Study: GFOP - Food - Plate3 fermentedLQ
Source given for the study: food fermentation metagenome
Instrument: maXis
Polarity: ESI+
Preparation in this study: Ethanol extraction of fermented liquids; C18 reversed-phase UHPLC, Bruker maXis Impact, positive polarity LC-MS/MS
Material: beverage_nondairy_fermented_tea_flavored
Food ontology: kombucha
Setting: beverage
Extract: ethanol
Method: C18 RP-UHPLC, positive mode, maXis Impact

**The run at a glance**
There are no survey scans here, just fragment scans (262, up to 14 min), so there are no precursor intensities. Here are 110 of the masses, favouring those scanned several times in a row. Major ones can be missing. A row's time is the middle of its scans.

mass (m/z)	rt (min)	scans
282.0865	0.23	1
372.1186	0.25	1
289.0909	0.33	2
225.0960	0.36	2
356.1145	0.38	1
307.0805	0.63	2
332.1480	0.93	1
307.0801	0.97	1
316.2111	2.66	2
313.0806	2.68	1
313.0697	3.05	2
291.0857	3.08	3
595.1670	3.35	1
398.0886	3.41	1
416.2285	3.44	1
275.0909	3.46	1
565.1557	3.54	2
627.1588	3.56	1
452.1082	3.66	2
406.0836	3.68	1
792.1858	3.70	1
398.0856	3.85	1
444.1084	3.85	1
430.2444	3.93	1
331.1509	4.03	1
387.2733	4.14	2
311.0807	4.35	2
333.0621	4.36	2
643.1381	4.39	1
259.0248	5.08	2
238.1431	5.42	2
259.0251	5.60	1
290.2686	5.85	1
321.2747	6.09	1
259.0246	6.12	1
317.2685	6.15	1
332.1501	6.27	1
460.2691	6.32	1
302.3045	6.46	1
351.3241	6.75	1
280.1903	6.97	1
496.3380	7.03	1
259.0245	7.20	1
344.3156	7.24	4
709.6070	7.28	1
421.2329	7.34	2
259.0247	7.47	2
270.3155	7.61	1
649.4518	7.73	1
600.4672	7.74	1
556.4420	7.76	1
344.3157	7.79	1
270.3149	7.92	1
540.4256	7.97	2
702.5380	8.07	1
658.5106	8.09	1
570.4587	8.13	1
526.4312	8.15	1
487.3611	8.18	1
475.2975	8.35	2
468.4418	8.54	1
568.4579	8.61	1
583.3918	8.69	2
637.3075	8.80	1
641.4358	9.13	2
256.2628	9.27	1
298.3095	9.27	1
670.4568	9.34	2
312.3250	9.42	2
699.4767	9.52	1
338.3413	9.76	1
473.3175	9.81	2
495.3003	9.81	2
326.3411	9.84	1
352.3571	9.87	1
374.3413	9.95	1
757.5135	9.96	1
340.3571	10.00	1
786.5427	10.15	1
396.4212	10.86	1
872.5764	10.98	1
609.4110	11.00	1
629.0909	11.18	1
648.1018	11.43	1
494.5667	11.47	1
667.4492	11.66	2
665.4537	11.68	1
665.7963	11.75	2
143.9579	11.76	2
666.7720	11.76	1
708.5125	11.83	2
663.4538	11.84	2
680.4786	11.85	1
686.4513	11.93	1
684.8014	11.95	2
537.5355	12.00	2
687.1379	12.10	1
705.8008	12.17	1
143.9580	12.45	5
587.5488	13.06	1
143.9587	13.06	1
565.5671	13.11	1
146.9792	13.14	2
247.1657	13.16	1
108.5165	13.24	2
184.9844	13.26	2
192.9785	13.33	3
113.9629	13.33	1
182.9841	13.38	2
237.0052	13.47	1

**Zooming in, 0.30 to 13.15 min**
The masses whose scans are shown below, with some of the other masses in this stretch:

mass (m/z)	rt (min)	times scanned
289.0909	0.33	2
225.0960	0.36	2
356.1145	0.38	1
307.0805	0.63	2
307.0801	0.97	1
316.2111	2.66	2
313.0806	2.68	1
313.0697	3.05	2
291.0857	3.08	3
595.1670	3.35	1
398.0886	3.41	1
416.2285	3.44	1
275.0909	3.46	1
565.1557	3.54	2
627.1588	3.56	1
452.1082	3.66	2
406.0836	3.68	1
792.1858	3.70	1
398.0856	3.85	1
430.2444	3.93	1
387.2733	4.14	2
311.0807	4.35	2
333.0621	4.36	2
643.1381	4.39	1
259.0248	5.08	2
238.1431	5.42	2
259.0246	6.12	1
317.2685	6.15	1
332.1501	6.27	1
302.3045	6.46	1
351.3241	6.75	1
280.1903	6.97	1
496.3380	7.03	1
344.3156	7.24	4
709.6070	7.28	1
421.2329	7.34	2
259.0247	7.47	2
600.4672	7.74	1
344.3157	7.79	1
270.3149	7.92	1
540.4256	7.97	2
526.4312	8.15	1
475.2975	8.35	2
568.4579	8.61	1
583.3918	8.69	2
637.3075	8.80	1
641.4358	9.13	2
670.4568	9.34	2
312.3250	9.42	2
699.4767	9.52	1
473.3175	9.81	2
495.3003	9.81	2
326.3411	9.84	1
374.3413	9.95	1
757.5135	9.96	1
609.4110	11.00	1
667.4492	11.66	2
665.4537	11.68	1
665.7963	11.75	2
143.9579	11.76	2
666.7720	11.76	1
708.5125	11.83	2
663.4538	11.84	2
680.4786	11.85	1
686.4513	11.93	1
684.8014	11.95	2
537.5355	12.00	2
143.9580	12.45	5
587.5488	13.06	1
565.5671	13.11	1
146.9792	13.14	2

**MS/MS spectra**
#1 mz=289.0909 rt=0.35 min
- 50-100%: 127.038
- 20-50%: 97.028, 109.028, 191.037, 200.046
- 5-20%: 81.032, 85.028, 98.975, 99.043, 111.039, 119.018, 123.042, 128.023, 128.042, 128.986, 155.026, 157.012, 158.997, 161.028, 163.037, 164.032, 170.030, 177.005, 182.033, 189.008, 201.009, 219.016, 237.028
The ion is C12H17O8+. (p = 0.99).
Peak assignments:
  163.037 C9H7O3+
  157.012 C6H5O5+
  127.038 C6H7O3+
  123.042 C7H7O2+
  109.028 C6H5O2+
  99.043 C5H7O2+
  97.028 C5H5O2+
  85.028 C4H5O2+
  81.032 C5H5O+

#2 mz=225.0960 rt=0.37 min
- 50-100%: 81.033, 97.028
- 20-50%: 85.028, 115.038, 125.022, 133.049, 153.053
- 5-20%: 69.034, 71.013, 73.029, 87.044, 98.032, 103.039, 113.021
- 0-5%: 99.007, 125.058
Ion C8H17O7+, likely [M+H]+ of C8H16O7; structure open. (p = 1.00). Likely class: Organooxygen compounds.
Peak assignments:
  153.053 C8H9O3+
  133.049 C5H9O4+ loss of C3H8O3
  125.058 C7H9O2+
  125.022 C6H5O3+
  115.038 C5H7O3+
  113.021 C5H5O3+
  103.039 C4H7O3+
  99.007 C4H3O3+
  97.028 C5H5O2+
  87.044 C4H7O2+
  85.028 C4H5O2+
  81.033 C5H5O+
  73.029 C3H5O2+
  71.013 C3H3O2+
  69.034 C4H5O+
Ranked candidates for C8H16O7 [M+H]+:
  ethyl (2R,3S,4R,5R)-2,3,4,5,6-pentahydroxyhexanoate, CCOC(=O)C(O)C(O)C(O)C(O)CO (in silico) 14%
  3-ethylperoxy-2,4,5,6-tetrahydroxyhexanal, CCOOC(C(O)C=O)C(O)C(O)CO 3%
  CCOCC(O)C(O)C(O)C(O)C(=O)O (in silico) 3%
  not listed 80%

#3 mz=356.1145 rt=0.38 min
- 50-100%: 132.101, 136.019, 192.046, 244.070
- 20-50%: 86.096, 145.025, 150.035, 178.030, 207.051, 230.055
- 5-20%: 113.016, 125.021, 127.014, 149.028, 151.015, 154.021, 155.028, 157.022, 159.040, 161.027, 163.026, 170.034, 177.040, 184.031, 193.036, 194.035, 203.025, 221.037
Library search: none. Tentative formulas, best first: C11H22N3O8S+, score 0.36; C12H24ClN3O5P+, score 0.14. Fragments with one fitting formula: 86.096 C5H12N+.

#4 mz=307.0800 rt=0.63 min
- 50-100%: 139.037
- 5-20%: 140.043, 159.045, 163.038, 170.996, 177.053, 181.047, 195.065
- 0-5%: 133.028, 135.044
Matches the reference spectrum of Epigallocatechin. Formula C15H14O7, ion [M+H]+, structure Oc1cc(O)c2c(c1)OC(c1cc(O)c(O)c(O)c1)C(O)C2. Belongs to Phenylpropanoids and polyketides / Flavonoids.
Peak assignments:
  195.065 C10H11O4+
  177.053 C10H9O3+
  163.038 C9H7O3+
  159.045 C10H7O2+
  139.037 C7H7O3+
  135.044 C8H7O2+
  133.028 C8H5O2+

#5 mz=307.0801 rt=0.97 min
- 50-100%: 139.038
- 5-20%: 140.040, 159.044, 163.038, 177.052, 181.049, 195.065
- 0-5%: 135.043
C15H14O7, seen as [M+H]+. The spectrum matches Epigallocatechin, c1(O)cc(C2Oc3cc(O)cc(O)c3CC2O)cc(O)c1O (MSI level 2). (Phenylpropanoids and polyketides / Flavonoids).
Peak assignments:
  195.065 C10H11O4+
  181.049 C9H9O4+
  177.052 C10H9O3+
  163.038 C9H7O3+
  159.044 C10H7O2+
  139.038 C7H7O3+
  135.043 C8H7O2+

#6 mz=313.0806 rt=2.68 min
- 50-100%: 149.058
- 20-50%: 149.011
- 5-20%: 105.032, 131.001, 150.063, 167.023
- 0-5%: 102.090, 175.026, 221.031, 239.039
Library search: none. Tentative formulas, best first: C14H12F3N2O3+, score 0.72. Top candidate: [M+H]+ of C14H11F3N2O3. Under C14H12F3N2O3+: peaks explained: 221.031 C11H4F3N2+, 149.058 C9H9O2+, 105.032 C7H5O+.

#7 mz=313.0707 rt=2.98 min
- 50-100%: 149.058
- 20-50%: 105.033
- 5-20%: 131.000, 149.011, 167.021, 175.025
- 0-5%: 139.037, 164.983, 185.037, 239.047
Likely epicatechin, Oc1cc(O)c2c(c1)OC(c1ccc(O)c(O)c1)C(O)C2 (C15H14O6, [M+Na]+). (p = 0.78). Likely class: Flavonoids. This ion alone may not settle the call.
Peak assignments:
  149.058 C9H9O2+
  105.033 C7H5O+

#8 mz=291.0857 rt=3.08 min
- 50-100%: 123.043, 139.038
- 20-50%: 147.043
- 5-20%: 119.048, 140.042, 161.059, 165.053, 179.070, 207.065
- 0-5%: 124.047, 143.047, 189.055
Appears at about the same time as scan 7, and the two masses fit one molecule, C15H14O6, as [M+Na]+ there and [M+H]+ here. Level 2: epicatechin | C15H14O6 | [M+H]+ | c1c(O)cc(O)c2c1OC(c1ccc(O)c(O)c1)C(O)C2 Ambiguous: 3`,4,4`,5,7-Pentahydroxyflavan (Oc1cc(O)c2c(c1)OC(c1ccc(O)c(O)c1)CC2O) fits too. Class: Phenylpropanoids and polyketides / Flavonoids.
Peak assignments:
  207.065 C11H11O4+ loss of C4H4O2
  189.055 C11H9O3+
  179.070 C10H11O3+
  165.053 C9H9O3+
  161.059 C10H9O2+
  147.043 C9H7O2+
  143.047 C10H7O+
  139.038 C7H7O3+
  123.043 C7H7O2+
  119.048 C8H7O+

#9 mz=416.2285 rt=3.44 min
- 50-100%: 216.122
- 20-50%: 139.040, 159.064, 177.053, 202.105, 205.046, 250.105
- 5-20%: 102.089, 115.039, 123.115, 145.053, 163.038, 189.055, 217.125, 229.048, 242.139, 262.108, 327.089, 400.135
Ion C20H34NO8+, likely [M+H]+ of C20H33NO8; structure open. (p = 0.91).
Peak assignments:
  242.139 C12H20NO4+
  216.122 C10H18NO4+
  202.105 C9H16NO4+
  189.055 C11H9O3+
  177.053 C10H9O3+
  163.038 C9H7O3+
  159.064 C7H11O4+
  139.040 C7H7O3+
  123.115 C9H15+
  115.039 C5H7O3+
Ranked candidates for C20H33NO8 [M+H]+:
  COC(=O)CCC(=O)OCCN1C(C)(C)CC(OC(=O)CCC(=O)O)CC1(C)C (in silico) 17%
  not listed 83%

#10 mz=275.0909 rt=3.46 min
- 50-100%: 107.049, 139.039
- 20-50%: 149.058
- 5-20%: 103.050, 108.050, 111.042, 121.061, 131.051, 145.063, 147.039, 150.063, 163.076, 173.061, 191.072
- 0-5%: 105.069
Neutral formula C15H14O5 ([M+H]+); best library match Afzelechin, SMILES Oc1ccc(C2Oc3cc(O)cc(O)c3CC2O)cc1. A positional isomer or stereoisomer could give the same spectrum. Compound class: Flavonoids.
Peak assignments:
  149.058 C9H9O2+
  145.063 C10H9O+
  139.039 C7H7O3+
  111.042 C6H7O2+
  107.049 C7H7O+ hydroxybenzyl

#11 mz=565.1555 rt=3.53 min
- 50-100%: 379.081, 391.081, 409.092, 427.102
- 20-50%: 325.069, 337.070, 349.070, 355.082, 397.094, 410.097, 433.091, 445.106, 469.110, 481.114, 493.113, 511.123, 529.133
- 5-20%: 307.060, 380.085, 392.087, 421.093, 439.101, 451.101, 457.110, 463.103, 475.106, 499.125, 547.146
Neutral formula C26H28O14 ([M+H]+); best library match Isoschaftoside, SMILES O=c1cc(-c2ccc(O)cc2)oc2c(C3OC(CO)C(O)C(O)C3O)c(O)c(C3OCC(O)C(O)C3O)c(O)c12. Isomers are not excluded. Compound class: Phenylpropanoids and polyketides > Flavonoids.
Peak assignments:
  547.146 C26H27O13+ loss of H2O
  529.133 C26H25O12+ loss of 2 H2O
  511.123 C26H23O11+ loss of 3 H2O
  499.125 C25H23O11+
  493.113 C26H21O10+
  481.114 C25H21O10+
  475.106 C19H23O14+ loss of C7H6
  469.110 C24H21O10+
  457.110 C23H21O10+
  451.101 C24H19O9+
  439.101 C23H19O9+
  427.102 C22H19O9+
  409.092 C15H21O13+
  355.082 C19H15O7+
  337.070 C19H13O6+
  325.069 C18H13O6+
  307.060 C18H11O5+

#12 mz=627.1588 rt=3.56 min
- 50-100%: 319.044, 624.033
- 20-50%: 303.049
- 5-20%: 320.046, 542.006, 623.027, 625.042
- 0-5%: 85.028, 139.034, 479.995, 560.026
The ion is C27H31O17+. Some main peaks are unassigned, so the spectrum may be mixed.

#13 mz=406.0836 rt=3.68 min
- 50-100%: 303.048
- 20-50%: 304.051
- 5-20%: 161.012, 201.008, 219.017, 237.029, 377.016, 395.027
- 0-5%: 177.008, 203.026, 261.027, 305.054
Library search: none. Tentative formulas, best first: C15H22NO8P2+, score 0.17.

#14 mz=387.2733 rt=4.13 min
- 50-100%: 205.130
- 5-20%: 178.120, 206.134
The ion is C20H36N4NaO2+. (p = 0.98).
Peak assignments:
  205.130 C10H18N2NaO+
  178.120 C9H17NNaO+

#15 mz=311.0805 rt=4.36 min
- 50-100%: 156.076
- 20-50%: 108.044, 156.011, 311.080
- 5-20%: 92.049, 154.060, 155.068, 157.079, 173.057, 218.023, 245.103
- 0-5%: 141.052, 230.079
Likely Sulfadimethoxine, COc1cc(NS(=O)(=O)c2ccc(N)cc2)nc(OC)n1 (C12H14N4O4S, [M+H]+). (p = 0.79). Likely class: Benzene and substituted derivatives.
Peak assignments:
  311.080 C12H15N4O4S+ precursor
  245.103 C12H13N4O2+ loss of H2O2S
  218.023 C6H8N3O4S+ loss of C6H7N
  156.076 C6H10N3O2+
  156.011 C6H6NO2S+
  154.060 C6H8N3O2+
  108.044 C6H6NO+
  92.049 C6H6N+
Ranked candidates for C12H14N4O4S [M+H]+:
  Sulfadimethoxine, COc1cc(NS(=O)(=O)c2ccc(N)cc2)nc(OC)n1 79%
  sulphamoprine, COc1cc(OC)nc(NS(=O)(=O)c2ccc(N)cc2)n1 9%
  Sulfadoxine, COc1ncnc(NS(=O)(=O)c2ccc(N)cc2)c1OC 5%
  not listed 7%

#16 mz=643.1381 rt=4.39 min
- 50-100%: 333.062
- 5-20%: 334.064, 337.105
Appears at about the same time as scan 15, and together they fit one molecule, C12H14N4O4S, as [M+H]+ there and [2M+Na]+ here. The ion is then C24H28N8NaO8S2+.

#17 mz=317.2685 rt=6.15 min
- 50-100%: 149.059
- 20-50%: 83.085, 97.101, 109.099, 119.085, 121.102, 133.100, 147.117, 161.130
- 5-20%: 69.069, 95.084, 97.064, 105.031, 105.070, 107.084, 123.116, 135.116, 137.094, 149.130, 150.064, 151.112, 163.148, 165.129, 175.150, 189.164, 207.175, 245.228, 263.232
The ion is C18H37O4+. (p = 0.98). Likely class: Fatty Acyls.
Peak assignments:
  245.228 C18H29+
  163.148 C12H19+
  151.112 C10H15O+
  149.130 C11H17+
  147.117 C11H15+
  137.094 C9H13O+
  135.116 C10H15+
  133.100 C10H13+
  123.116 C9H15+
  121.102 C9H13+
  119.085 C9H11+
  107.084 C8H11+
  105.070 C8H9+
  97.101 C7H13+
  97.064 C6H9O+
  95.084 C7H11+
  83.085 C6H11+
  69.069 C5H9+

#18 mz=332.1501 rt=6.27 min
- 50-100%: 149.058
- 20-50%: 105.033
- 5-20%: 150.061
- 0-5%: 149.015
[M+NH4]+ of C18H18O5; probably Diethylene glycol dibenzoate, O=C(OCCOCCOC(=O)c1ccccc1)c1ccccc1 or a near isomer. (p = 0.89). Likely class: Benzene and substituted derivatives.
Peak assignments:
  149.058 C9H9O2+
  105.033 C7H5O+
Ranked candidates for C18H18O5 [M+NH4]+:
  Diethylene glycol dibenzoate, O=C(OCCOCCOC(=O)c1ccccc1)c1ccccc1 49%
  not listed 51%

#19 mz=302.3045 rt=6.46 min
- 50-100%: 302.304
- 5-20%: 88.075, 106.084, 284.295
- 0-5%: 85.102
The ion is C18H40NO2+. (p = 0.99).
Peak assignments:
  302.304 C18H40NO2+ precursor
  284.295 C18H38NO+ loss of H2O

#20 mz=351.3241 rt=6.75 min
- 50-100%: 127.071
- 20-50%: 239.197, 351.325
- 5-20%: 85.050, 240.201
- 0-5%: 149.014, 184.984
Ion C19H39N6+, likely [M+H]+ of C19H38N6; structure open. (p = 0.84). Likely class: Triazines.
Peak assignments:
  351.325 C19H39N6+ precursor
  239.197 C11H23N6+
Ranked candidates for C19H38N6 [M+H]+:
  CC(C)(C)CC(C)(C)Nc1nc(N)nc(NC(C)(C)CC(C)(C)C)n1 (in silico) 15%
  CCC(C)(C)C(C)(C)N(c1nc(N)nc(N)n1)C(C)(C)C(C)(C)CC 6%
  not listed 79%

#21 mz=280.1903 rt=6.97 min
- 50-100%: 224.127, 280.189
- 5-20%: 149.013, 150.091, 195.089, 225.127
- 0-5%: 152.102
Ion C16H26NO3+, likely [M+H]+ of C16H25NO3; structure open. (p = 0.97).
Peak assignments:
  280.189 C16H26NO3+ precursor
  224.127 C12H18NO3+ loss of C4H8
  150.091 C9H12NO+

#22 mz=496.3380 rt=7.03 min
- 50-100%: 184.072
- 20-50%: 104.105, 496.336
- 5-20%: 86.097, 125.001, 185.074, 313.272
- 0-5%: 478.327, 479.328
LPC 16:0, C24H50NO7P, [M+H]+; lysophosphatidylcholine by its class-specific fragments.
Peak assignments:
  496.336 C24H51NO7P+ precursor
  478.327 C24H49NO6P+ loss of H2O
  313.272 C19H37O3+
  184.072 C5H15NO4P+
  104.105 C5H14NO+
  86.097 C5H12N+

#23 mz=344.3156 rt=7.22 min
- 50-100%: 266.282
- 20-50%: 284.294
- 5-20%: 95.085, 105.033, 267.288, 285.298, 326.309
Likely the lipid Cer 20:0;O2 (C20H41NO3, [M+H]+). (p = 0.73).
Peak assignments:
  284.294 C18H38NO+ loss of C2H4O2
  266.282 C18H36N+ loss of C2H6O3
  95.085 C7H11+

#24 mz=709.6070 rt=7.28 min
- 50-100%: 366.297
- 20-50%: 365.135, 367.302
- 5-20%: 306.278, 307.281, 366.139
Elutes with scan 23, and together they fit one molecule, C20H41NO3, as [M+H]+ there and [2M+Na]+ here. A weak lead: Cer 20:0;O2, C20H41NO3, [2M+Na]+. This ion alone may not settle the call. (p = 0.58)

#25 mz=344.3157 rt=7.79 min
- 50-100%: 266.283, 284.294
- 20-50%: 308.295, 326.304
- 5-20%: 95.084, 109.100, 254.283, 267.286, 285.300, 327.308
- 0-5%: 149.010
[M+H]+ of Cer 20:0;O2, C20H41NO3. (p = 0.93).
Peak assignments:
  326.304 C20H40NO2+ loss of H2O
  308.295 C20H38NO+ loss of 2 H2O
  284.294 C18H38NO+ loss of C2H4O2
  266.283 C18H36N+ loss of C2H6O3
  254.283 C17H36N+ loss of C3H6O3
  109.100 C8H13+
  95.084 C7H11+

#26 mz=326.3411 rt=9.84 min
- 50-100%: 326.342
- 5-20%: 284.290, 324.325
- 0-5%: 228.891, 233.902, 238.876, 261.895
Tentative composition C21H44NO+.

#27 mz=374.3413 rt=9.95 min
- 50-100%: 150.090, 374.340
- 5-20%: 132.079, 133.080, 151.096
Tentative composition C25H44NO+. (p = 0.53).
Peak assignments:
  374.340 C25H44NO+ precursor
  150.090 C9H12NO+
  132.079 C9H10N+

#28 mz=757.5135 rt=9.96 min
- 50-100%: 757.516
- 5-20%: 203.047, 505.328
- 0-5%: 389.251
Ion C40H74N2O9P+, likely [M+NH4]+ of C40H70NO9P; structure open. This scan alone may not settle the call. (p = 0.73).
Ranked candidates for C40H73N2O9P [M+H]+:
  SM(d17:2(4E,8Z)/5-iso PGF2VI), CCCCCCCCC=CCCC=CC(O)C(COP(=O)([O-])OCC[N+](C)(C)C)NC(=O)CC=CCC1C(O)CC(O)C1C=CC(O)CCCCC 10%
  not listed 90%

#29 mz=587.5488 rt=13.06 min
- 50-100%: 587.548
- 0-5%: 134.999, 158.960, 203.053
The ion is C36H72N2NaO2+. This ion alone may not settle the call.

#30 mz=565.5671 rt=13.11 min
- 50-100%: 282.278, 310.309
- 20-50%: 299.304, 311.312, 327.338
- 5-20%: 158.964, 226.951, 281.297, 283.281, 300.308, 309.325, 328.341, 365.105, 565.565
[M+H]+ of C36H72N2O2; a weak lead is N-[2-(hexadecanoylamino)ethyl]octadecanamide, CCCCCCCCCCCCCCCCCC(=O)NCCNC(=O)CCCCCCCCCCCCCCC or something close to it. (p = 0.64). Likely class: Fatty Acyls.
Peak assignments:
  565.565 C36H73N2O2+ precursor
  327.338 C20H43N2O+
  310.309 C20H40NO+
  309.325 C20H41N2+
  299.304 C18H39N2O+
  282.278 C18H36NO+

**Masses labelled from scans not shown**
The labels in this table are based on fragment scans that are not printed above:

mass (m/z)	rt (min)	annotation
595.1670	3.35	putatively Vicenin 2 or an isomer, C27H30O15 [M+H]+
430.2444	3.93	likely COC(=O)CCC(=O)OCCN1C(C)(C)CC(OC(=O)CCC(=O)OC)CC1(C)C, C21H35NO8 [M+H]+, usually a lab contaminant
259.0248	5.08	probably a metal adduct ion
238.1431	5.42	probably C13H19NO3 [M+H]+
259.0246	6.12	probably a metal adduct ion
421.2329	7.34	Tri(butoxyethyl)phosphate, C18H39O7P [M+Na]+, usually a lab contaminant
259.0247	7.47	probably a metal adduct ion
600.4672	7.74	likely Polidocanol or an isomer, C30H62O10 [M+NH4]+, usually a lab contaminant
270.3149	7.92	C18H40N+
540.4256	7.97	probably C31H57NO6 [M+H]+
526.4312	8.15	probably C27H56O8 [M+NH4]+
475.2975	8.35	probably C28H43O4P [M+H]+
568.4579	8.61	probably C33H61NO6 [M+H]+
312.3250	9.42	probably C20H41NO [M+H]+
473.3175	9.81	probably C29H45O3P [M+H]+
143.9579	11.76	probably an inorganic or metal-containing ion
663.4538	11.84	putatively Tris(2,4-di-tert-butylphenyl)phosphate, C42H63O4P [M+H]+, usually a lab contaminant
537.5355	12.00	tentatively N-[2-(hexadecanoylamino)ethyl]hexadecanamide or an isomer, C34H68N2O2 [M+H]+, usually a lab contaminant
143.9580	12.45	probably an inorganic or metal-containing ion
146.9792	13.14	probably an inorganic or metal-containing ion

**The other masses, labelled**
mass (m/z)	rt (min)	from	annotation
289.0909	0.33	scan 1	C12H17O8+
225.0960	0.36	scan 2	probably C8H16O7 [M+H]+
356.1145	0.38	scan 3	not assigned
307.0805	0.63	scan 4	putatively Epigallocatechin, C15H14O7 [M+H]+
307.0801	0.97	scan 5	putatively Epigallocatechin, C15H14O7 [M+H]+
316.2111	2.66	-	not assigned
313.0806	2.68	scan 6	not assigned
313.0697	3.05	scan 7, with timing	probably [M+Na]+ of the molecule that gives 291.0857 (putatively epicatechin or an isomer)
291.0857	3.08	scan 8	putatively epicatechin or an isomer, C15H14O6 [M+H]+
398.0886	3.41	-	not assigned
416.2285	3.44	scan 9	probably C20H33NO8 [M+H]+
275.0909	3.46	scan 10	putatively Afzelechin, C15H14O5 [M+H]+
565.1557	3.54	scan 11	putatively Isoschaftoside, C26H28O14 [M+H]+
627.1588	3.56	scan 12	probably C27H31O17+ (the spectrum may be mixed)
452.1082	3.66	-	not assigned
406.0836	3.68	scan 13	not assigned
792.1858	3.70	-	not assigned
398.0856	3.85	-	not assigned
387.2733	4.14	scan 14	C20H36N4NaO2+
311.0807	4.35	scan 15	likely Sulfadimethoxine, C12H14N4O4S [M+H]+, often an added standard
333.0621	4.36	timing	probably [M+Na]+ of the molecule that gives 311.0807 (likely Sulfadimethoxine), often an added standard
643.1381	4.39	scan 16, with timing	probably [2M+Na]+ of the molecule that gives 311.0807 (likely Sulfadimethoxine), often an added standard
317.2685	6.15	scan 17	C18H37O4+
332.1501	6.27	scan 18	likely Diethylene glycol dibenzoate or an isomer, C18H18O5 [M+NH4]+, usually a lab contaminant
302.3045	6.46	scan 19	C18H40NO2+
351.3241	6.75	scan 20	probably C19H38N6 [M+H]+
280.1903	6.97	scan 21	probably C16H25NO3 [M+H]+
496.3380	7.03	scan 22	LPC 16:0, C24H50NO7P [M+H]+
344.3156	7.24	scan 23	likely Cer 20:0;O2, C20H41NO3 [M+H]+
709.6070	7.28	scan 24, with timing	probably [2M+Na]+ of the molecule that gives 344.3156 (likely Cer 20:0;O2)
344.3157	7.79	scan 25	Cer 20:0;O2, C20H41NO3 [M+H]+
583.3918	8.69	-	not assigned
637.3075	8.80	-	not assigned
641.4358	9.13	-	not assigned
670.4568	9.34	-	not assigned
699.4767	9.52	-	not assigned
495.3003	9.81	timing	probably [M+Na]+ of the molecule that gives 473.3175 (C29H45O3P)
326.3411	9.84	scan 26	tentatively C21H44NO+
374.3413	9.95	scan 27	tentatively C25H44NO+
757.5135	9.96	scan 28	probably C40H70NO9P [M+NH4]+
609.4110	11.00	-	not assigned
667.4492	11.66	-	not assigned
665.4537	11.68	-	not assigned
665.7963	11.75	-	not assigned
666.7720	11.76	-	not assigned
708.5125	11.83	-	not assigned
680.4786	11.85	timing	probably [M+NH4]+ of the molecule that gives 663.4538 (putatively Tris(2,4-di-tert-butylphenyl)phosphate), usually a lab contaminant
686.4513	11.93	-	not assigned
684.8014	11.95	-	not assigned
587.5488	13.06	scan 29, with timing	probably [M+Na]+ of the molecule that gives 565.5671 (tentatively N-[2-(hexadecanoylamino)ethyl]octadecanamide or an isomer), usually a lab contaminant
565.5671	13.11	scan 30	tentatively N-[2-(hexadecanoylamino)ethyl]octadecanamide or an isomer, C36H72N2O2 [M+H]+, usually a lab contaminant

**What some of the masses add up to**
- At 3.08 min, 2 masses probably come from one molecule, putatively epicatechin or an isomer (C15H14O6): 291.0857 [M+H]+ and 313.0697 [M+Na]+.
- At 4.35 min, 3 masses probably come from one molecule, likely Sulfadimethoxine (C12H14N4O4S), often an added standard: 311.0807 [M+H]+, 333.0621 [M+Na]+ and 643.1381 [2M+Na]+.
- At 7.24 min, 2 masses probably come from one molecule, likely Cer 20:0;O2 (C20H41NO3): 344.3156 [M+H]+ and 709.6070 [2M+Na]+.
- At 9.81 min, 2 masses probably come from one molecule, C29H45O3P: 473.3175 [M+H]+ and 495.3003 [M+Na]+.
- At 11.84 min, 2 masses probably come from one molecule, putatively Tris(2,4-di-tert-butylphenyl)phosphate (C42H63O4P), usually a lab contaminant: 663.4538 [M+H]+ and 680.4786 [M+NH4]+.
- At 13.11 min, 2 masses probably come from one molecule, tentatively N-[2-(hexadecanoylamino)ethyl]octadecanamide or an isomer (C36H72N2O2), usually a lab contaminant: 565.5671 [M+H]+ and 587.5488 [M+Na]+.